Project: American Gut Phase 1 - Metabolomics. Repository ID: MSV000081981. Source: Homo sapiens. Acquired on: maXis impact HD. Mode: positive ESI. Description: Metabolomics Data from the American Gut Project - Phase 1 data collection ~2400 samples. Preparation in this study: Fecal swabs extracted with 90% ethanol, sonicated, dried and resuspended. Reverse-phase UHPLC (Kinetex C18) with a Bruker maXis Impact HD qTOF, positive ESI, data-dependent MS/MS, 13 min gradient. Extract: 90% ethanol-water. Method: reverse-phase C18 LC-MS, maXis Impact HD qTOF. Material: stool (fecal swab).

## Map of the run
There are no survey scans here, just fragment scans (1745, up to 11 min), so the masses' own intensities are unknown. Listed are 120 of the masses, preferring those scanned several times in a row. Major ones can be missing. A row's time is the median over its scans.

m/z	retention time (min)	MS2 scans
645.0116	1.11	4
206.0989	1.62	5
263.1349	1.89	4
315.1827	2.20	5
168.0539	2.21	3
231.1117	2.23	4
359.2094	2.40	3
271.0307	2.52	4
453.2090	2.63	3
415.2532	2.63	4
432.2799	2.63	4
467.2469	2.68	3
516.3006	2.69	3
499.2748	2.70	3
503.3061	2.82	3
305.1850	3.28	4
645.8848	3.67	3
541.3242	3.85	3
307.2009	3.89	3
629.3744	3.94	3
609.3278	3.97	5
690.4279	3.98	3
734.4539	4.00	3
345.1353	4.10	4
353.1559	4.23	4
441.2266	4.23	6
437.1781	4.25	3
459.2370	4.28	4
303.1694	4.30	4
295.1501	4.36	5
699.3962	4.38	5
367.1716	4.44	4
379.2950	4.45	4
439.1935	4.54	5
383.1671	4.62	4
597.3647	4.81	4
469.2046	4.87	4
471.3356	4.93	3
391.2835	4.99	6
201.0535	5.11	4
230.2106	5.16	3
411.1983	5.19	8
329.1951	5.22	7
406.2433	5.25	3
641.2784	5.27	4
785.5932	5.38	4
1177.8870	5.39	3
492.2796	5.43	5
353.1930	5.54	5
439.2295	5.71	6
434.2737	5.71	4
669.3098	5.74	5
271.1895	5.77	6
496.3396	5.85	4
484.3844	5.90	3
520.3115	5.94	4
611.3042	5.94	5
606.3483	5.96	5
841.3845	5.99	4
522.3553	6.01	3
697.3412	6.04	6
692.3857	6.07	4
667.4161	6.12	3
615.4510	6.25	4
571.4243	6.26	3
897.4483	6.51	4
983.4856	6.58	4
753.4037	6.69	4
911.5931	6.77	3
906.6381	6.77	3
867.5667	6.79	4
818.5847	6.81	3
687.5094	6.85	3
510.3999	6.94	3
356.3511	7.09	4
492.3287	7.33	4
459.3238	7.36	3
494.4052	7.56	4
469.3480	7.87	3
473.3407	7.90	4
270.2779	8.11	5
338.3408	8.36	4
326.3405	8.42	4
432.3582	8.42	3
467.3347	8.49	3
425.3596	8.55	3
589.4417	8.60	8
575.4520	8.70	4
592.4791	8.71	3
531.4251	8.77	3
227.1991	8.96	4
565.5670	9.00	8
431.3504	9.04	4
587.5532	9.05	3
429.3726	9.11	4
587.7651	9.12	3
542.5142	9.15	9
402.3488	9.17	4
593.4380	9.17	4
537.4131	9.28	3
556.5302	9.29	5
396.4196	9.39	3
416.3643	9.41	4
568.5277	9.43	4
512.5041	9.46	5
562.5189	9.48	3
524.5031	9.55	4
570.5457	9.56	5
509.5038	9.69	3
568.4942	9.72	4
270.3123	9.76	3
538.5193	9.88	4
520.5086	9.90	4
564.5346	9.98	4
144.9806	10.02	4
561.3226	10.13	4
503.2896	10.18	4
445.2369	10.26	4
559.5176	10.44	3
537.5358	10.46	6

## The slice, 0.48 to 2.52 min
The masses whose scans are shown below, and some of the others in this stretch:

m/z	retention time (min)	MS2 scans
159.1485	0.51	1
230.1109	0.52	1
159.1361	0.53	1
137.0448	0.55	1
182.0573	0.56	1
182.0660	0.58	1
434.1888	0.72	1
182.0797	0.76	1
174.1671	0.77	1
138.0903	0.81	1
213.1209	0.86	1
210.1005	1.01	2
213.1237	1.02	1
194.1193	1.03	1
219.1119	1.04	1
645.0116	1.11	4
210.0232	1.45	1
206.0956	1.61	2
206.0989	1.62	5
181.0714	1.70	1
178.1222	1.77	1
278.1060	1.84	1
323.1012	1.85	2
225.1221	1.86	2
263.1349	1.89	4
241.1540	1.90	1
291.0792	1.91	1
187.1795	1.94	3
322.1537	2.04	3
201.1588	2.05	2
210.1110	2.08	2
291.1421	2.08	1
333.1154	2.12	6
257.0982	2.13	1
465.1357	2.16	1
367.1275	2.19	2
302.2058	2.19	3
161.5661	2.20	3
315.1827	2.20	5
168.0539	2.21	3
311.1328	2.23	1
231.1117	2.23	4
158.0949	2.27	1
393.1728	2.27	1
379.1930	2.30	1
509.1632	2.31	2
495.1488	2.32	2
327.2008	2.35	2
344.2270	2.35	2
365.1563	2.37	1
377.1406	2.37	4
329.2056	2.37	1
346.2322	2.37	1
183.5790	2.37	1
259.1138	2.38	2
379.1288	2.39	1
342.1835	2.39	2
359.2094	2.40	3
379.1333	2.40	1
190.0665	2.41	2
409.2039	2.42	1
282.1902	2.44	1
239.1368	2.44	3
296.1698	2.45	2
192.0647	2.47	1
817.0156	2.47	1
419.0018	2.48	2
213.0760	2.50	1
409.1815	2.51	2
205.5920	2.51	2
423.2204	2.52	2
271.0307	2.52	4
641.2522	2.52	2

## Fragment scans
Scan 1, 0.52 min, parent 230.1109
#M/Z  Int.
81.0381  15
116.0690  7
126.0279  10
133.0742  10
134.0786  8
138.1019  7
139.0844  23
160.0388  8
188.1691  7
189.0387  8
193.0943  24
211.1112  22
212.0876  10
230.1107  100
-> By mass alone: 116.0690 C5H10NO2+.

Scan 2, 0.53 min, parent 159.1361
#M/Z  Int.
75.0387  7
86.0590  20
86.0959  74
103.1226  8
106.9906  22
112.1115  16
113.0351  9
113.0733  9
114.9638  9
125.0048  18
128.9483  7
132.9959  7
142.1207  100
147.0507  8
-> By mass alone: 112.1115 C7H14N+, 103.1226 C5H15N2+, 86.0959 C5H12N+, 86.0590 C4H8NO+. Possible markers: 86.0959 (leucine or isoleucine immonium).

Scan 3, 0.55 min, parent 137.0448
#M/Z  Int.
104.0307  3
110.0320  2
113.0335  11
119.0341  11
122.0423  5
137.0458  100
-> Ion formula probably C5H5N4O+. A better scan would help confirm this.

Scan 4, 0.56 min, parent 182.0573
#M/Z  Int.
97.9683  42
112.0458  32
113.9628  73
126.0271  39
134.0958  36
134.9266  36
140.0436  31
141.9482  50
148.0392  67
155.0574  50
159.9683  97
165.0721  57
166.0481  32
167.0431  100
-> Not annotated.

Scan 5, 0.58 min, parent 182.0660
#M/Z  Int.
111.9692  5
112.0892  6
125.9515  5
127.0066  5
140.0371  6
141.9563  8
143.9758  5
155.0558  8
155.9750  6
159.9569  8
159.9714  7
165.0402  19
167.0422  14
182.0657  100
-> Losses from the precursor: NH3 to 165.0402, HCN to 155.0558.

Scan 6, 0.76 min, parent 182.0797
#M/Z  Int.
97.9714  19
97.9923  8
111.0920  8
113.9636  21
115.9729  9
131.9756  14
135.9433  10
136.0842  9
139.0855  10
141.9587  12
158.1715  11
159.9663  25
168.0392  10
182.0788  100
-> Not annotated.

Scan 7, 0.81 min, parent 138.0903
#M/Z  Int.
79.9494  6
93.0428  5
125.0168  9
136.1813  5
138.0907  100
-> Ion formula probably C8H12NO+. A better scan would help confirm this.

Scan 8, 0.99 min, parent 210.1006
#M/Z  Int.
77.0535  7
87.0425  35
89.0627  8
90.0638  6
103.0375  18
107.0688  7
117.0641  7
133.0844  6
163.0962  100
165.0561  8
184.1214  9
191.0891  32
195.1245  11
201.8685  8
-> No annotation.

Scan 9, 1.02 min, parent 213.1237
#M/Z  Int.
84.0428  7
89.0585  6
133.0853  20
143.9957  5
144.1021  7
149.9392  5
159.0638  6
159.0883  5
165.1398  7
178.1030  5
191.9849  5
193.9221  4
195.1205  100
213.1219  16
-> By mass alone: 144.1021 C7H14NO2+, 89.0585 C4H9O2+.

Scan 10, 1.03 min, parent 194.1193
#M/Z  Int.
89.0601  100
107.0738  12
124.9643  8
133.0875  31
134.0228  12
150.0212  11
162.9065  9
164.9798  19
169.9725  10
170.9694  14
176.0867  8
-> C11H16NO2+; most likely C11H15NO2 as [M+H]+. No structure assigned. Confidence 0.72.

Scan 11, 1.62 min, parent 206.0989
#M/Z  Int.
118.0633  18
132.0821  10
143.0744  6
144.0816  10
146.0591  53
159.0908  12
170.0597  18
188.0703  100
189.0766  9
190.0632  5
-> Tentatively Tryptophan, NC(Cc1c[nH]c2ccccc12)C(=O)O (C11H12N2O2, [M+H]+). What was isolated is the M+1 isotope of that ion. Confidence 0.67.

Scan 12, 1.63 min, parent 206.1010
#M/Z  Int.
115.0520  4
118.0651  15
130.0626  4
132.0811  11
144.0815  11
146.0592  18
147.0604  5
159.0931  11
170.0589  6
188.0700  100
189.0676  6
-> Tentatively Tryptophan, NC(Cc1c[nH]c2ccccc12)C(=O)O (C11H12N2O2, [M+H]+). What was isolated is the M+1 isotope of that ion. Confidence 0.70.

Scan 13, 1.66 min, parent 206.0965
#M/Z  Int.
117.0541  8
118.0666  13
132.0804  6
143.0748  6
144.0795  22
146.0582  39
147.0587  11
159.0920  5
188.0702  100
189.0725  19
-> Unassigned.

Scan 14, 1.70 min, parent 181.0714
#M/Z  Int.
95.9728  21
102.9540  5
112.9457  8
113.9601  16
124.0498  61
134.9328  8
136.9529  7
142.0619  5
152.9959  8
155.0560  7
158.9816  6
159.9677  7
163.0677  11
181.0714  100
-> [M+H]+ of C7H8N4O2; a weak lead is Theophylline, Cn1c(=O)c2[nH]cnc2n(C)c1=O or something close to it.

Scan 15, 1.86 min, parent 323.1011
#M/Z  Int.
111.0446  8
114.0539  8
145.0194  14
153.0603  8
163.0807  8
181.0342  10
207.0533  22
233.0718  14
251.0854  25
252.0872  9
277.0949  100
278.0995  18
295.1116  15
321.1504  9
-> Ion formula probably C18H15N2O4+. A better scan would help confirm this. Confidence 0.77.
Peak assignments: 277.0949: C17H13N2O2+ loss of CH2O2; 207.0533: C13H7N2O+; 114.0539: C5H8NO2+; 111.0446: C6H7O2+

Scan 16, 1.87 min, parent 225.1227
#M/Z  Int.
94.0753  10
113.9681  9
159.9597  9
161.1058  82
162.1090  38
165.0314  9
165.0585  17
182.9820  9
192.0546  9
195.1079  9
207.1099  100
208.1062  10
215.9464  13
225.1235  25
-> C11H17N2O3+; most likely C11H16N2O3 as [M+H]+. No structure assigned.

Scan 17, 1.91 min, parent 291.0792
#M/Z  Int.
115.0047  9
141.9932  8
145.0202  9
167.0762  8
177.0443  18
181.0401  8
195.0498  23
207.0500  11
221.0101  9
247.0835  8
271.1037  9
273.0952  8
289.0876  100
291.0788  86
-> No confident match or formula.

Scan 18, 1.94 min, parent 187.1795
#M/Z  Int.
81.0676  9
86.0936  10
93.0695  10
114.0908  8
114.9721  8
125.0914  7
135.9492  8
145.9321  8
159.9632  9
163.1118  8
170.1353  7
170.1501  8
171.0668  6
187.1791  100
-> Composition C10H23N2O+; not identified further. A better scan would help confirm this.

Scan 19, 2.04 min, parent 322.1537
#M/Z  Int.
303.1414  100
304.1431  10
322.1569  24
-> Ion formula probably C19H20N3O2+. A better scan would help confirm this.

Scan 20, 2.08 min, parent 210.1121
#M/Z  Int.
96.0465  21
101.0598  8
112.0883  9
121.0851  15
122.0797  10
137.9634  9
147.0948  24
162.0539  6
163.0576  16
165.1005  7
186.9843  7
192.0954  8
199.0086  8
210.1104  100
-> Ion formula probably C11H16NO3+.

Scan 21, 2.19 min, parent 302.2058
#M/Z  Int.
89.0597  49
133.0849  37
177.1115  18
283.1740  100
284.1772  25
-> Likely magnesium adduct ion: MgC16H31O2Na+. Confidence 0.53.

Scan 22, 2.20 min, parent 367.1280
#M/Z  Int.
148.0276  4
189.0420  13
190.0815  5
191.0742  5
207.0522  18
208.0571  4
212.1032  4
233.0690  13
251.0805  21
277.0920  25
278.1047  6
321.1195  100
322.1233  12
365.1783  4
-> Ion formula probably C20H19N2O5+. A better scan would help confirm this.

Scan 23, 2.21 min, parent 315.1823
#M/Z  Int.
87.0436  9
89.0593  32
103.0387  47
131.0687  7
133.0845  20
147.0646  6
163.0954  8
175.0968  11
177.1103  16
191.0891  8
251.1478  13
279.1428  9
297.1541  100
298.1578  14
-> Likely magnesium adduct ion: MgC15H31O3S+. Confidence 0.50.

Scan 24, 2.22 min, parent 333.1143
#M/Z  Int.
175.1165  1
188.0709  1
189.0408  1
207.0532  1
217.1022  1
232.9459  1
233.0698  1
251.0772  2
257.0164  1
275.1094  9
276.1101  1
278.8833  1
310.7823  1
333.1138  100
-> Ion formula probably C12H22NaO9+. A better scan would help confirm this. Confidence 0.87.
Peak assignments: 333.1138: C12H22NaO9+ precursor; 217.1022: C8H18NaO5+

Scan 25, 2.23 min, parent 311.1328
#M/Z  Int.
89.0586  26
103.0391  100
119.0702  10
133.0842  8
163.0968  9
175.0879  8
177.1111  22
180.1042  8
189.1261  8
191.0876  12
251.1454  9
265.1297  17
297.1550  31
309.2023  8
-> Ion formula probably C12H23O9+. Confidence 0.80.
Chance of each structure for C12H22O9 [M+H]+: COC(=O)OCCOCCOCCOCCOC(=O)OC: 0.06; CC(=O)OCC(O)C(O)C(O)C(O)COC(=O)CC(C)O: 0.05; other: 0.89
Peak assignments: 177.1111: C8H17O4+; 163.0968: C7H15O4+; 133.0842: C6H13O3+; 119.0702: C5H11O3+; 103.0391: C4H7O3+; 89.0586: C4H9O2+

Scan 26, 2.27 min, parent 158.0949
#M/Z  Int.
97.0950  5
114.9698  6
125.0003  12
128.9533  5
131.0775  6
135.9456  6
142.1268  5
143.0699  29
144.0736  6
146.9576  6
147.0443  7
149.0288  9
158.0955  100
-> Ion formula probably C11H12N+. A better scan would help confirm this.

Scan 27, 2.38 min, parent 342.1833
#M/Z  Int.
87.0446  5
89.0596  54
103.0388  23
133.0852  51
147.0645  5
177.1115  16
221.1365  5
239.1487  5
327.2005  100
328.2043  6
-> Likely magnesium adduct ion: MgC18H28N3S+. Confidence 0.64.

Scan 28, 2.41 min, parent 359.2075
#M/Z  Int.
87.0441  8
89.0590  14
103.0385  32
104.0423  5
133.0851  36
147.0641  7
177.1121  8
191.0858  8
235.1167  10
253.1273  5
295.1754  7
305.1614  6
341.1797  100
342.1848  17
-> Likely magnesium adduct ion: MgC17H35O4S+. Confidence 0.81.

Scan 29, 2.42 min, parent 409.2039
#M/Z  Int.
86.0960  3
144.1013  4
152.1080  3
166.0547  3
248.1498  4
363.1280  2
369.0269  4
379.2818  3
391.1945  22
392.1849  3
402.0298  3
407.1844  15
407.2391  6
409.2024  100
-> By mass alone: 86.0960 C5H12N+. Ranked ion formulas (unconfirmed): C20H27F2N4O3+, score 0.09.

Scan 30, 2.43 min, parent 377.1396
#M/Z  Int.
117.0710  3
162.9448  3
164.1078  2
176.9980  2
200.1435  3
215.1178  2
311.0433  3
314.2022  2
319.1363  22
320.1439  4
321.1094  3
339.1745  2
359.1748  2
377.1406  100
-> Ion formula probably C14H26NaO10+. A better scan would help confirm this.

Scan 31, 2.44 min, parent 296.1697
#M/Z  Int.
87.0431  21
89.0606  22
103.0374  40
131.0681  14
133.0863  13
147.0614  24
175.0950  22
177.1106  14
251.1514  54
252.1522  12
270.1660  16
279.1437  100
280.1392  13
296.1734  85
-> Losses from the precursor: NH3 to 279.1437. By mass alone: 87.0431 C4H7O2+.

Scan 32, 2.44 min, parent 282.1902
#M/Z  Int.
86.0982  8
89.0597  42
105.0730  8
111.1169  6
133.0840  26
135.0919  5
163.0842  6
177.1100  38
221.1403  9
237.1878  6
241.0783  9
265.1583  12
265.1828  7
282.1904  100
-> Ion formula probably C12H28NO6+. A better scan would help confirm this.

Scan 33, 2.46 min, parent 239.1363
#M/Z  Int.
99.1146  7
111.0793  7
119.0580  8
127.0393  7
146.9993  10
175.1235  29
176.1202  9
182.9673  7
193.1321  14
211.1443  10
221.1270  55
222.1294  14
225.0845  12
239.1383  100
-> Unknown.

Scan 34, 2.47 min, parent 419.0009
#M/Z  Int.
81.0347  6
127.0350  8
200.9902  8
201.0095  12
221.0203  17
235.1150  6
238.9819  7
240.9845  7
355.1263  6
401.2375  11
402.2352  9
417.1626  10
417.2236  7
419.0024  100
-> Ion formula probably C12H19Cl3NaO8+. A better scan would help confirm this.

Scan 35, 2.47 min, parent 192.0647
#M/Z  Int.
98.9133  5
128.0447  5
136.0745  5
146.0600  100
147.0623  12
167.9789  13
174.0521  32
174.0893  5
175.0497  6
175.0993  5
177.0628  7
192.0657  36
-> Tentatively (2-oxo-2,3-dihydro-1H-indol-3-yl)acetic acid, O=C(O)CC1C(O)=Nc2ccccc21 (C10H9NO3, [M+H]+). A better scan would help confirm this. Confidence 0.57.
Chance of each structure for C10H9NO3 [M+H]+: (2-oxo-2,3-dihydro-1H-indol-3-yl)acetic acid, O=C(O)CC1C(O)=Nc2ccccc21: 0.57; 5-hydroxyindole-3-acetic acid, O=C(O)Cc1c[nH]c2ccc(O)cc12: 0.04; other: 0.39
Peak assignments: 192.0657: C10H10NO3+ precursor; 146.0600: C9H8NO+ loss of CH2O2; 136.0745: C8H10NO+ loss of C2O2

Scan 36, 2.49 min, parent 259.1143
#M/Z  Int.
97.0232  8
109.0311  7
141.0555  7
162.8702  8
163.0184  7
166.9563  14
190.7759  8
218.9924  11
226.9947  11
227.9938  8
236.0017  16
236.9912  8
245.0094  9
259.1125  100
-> Ion formula probably C10H20NaO6+. Another ion of the same compound would help confirm this.

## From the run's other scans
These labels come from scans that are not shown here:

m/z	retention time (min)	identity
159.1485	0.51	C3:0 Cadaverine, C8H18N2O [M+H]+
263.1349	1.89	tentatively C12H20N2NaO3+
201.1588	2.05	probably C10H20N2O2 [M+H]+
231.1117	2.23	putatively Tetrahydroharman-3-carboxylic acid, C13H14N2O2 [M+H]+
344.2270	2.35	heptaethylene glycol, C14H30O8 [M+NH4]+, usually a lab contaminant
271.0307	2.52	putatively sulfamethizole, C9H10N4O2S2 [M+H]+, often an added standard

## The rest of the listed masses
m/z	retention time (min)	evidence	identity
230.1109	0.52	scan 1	unassigned
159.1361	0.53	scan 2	unassigned
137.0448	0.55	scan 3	tentatively C5H5N4O+
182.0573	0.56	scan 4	unassigned
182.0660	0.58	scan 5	unassigned
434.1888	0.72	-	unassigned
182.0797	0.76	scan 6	unassigned
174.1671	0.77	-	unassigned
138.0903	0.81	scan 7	tentatively C8H12NO+
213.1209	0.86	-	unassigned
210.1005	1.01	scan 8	unassigned
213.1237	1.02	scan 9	unassigned
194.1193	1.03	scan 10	probably C11H15NO2 [M+H]+
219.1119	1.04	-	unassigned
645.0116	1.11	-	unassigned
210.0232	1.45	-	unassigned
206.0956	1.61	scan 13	unassigned
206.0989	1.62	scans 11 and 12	perhaps an isotope peak of C11H13N2O2+
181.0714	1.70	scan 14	tentatively Theophylline or an isomer, C7H8N4O2 [M+H]+
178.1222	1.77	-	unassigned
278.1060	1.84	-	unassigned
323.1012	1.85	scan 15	tentatively C18H15N2O4+
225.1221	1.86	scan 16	probably C11H16N2O3 [M+H]+
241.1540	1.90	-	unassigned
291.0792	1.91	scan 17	unassigned
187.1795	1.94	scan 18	probably C10H23N2O+
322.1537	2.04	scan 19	tentatively C19H20N3O2+
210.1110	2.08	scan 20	tentatively C11H16NO3+
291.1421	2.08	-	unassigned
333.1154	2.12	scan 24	tentatively C12H22NaO9+
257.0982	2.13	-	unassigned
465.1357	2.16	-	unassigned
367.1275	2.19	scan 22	tentatively C20H19N2O5+
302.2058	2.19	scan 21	probably a magnesium adduct ion
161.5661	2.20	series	probably an ethoxylated polymer, in a series with steps of C2H4O
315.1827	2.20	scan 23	probably a magnesium adduct ion, in a PEG-type series, so probably a contaminant
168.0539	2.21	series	probably an ethoxylated polymer, in a series with steps of C2H4O
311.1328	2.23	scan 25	tentatively C12H23O9+
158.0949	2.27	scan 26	tentatively C11H12N+
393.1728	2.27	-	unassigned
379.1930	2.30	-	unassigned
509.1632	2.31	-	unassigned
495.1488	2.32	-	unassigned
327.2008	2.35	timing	probably [M+H]+ of the molecule that gives 344.2270 (heptaethylene glycol), usually a lab contaminant
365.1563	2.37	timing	probably [M+K]+ of the molecule that gives 344.2270 (heptaethylene glycol), usually a lab contaminant
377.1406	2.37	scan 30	tentatively C14H26NaO10+
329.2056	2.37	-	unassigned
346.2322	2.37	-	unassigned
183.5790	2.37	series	probably an ethoxylated polymer, in a series with steps of C2H4O
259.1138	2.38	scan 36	tentatively C10H20NaO6+
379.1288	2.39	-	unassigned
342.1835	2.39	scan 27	probably a magnesium adduct ion, in a PEG-type series, so probably a contaminant
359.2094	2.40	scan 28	probably a magnesium adduct ion, in a PEG-type series, so probably a contaminant
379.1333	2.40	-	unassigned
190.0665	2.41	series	probably an ethoxylated polymer, in a series with steps of C2H4O
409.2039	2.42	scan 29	unassigned
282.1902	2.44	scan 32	tentatively C12H28NO6+
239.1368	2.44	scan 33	unassigned
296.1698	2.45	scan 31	unassigned
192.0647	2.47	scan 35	tentatively (2-oxo-2,3-dihydro-1H-indol-3-yl)acetic acid, C10H9NO3 [M+H]+
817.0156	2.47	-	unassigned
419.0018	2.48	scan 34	tentatively C12H19Cl3NaO8+
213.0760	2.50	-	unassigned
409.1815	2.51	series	probably an ethoxylated polymer, in a series with steps of C2H4O
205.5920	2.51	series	probably an ethoxylated polymer, in a series with steps of C2H4O
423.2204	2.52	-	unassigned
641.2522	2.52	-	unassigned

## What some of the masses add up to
- At 2.35 min, 3 masses probably come from one molecule, heptaethylene glycol (C14H30O8), usually a lab contaminant: 344.2270 [M+NH4]+, 327.2008 [M+H]+ and 365.1563 [M+K]+.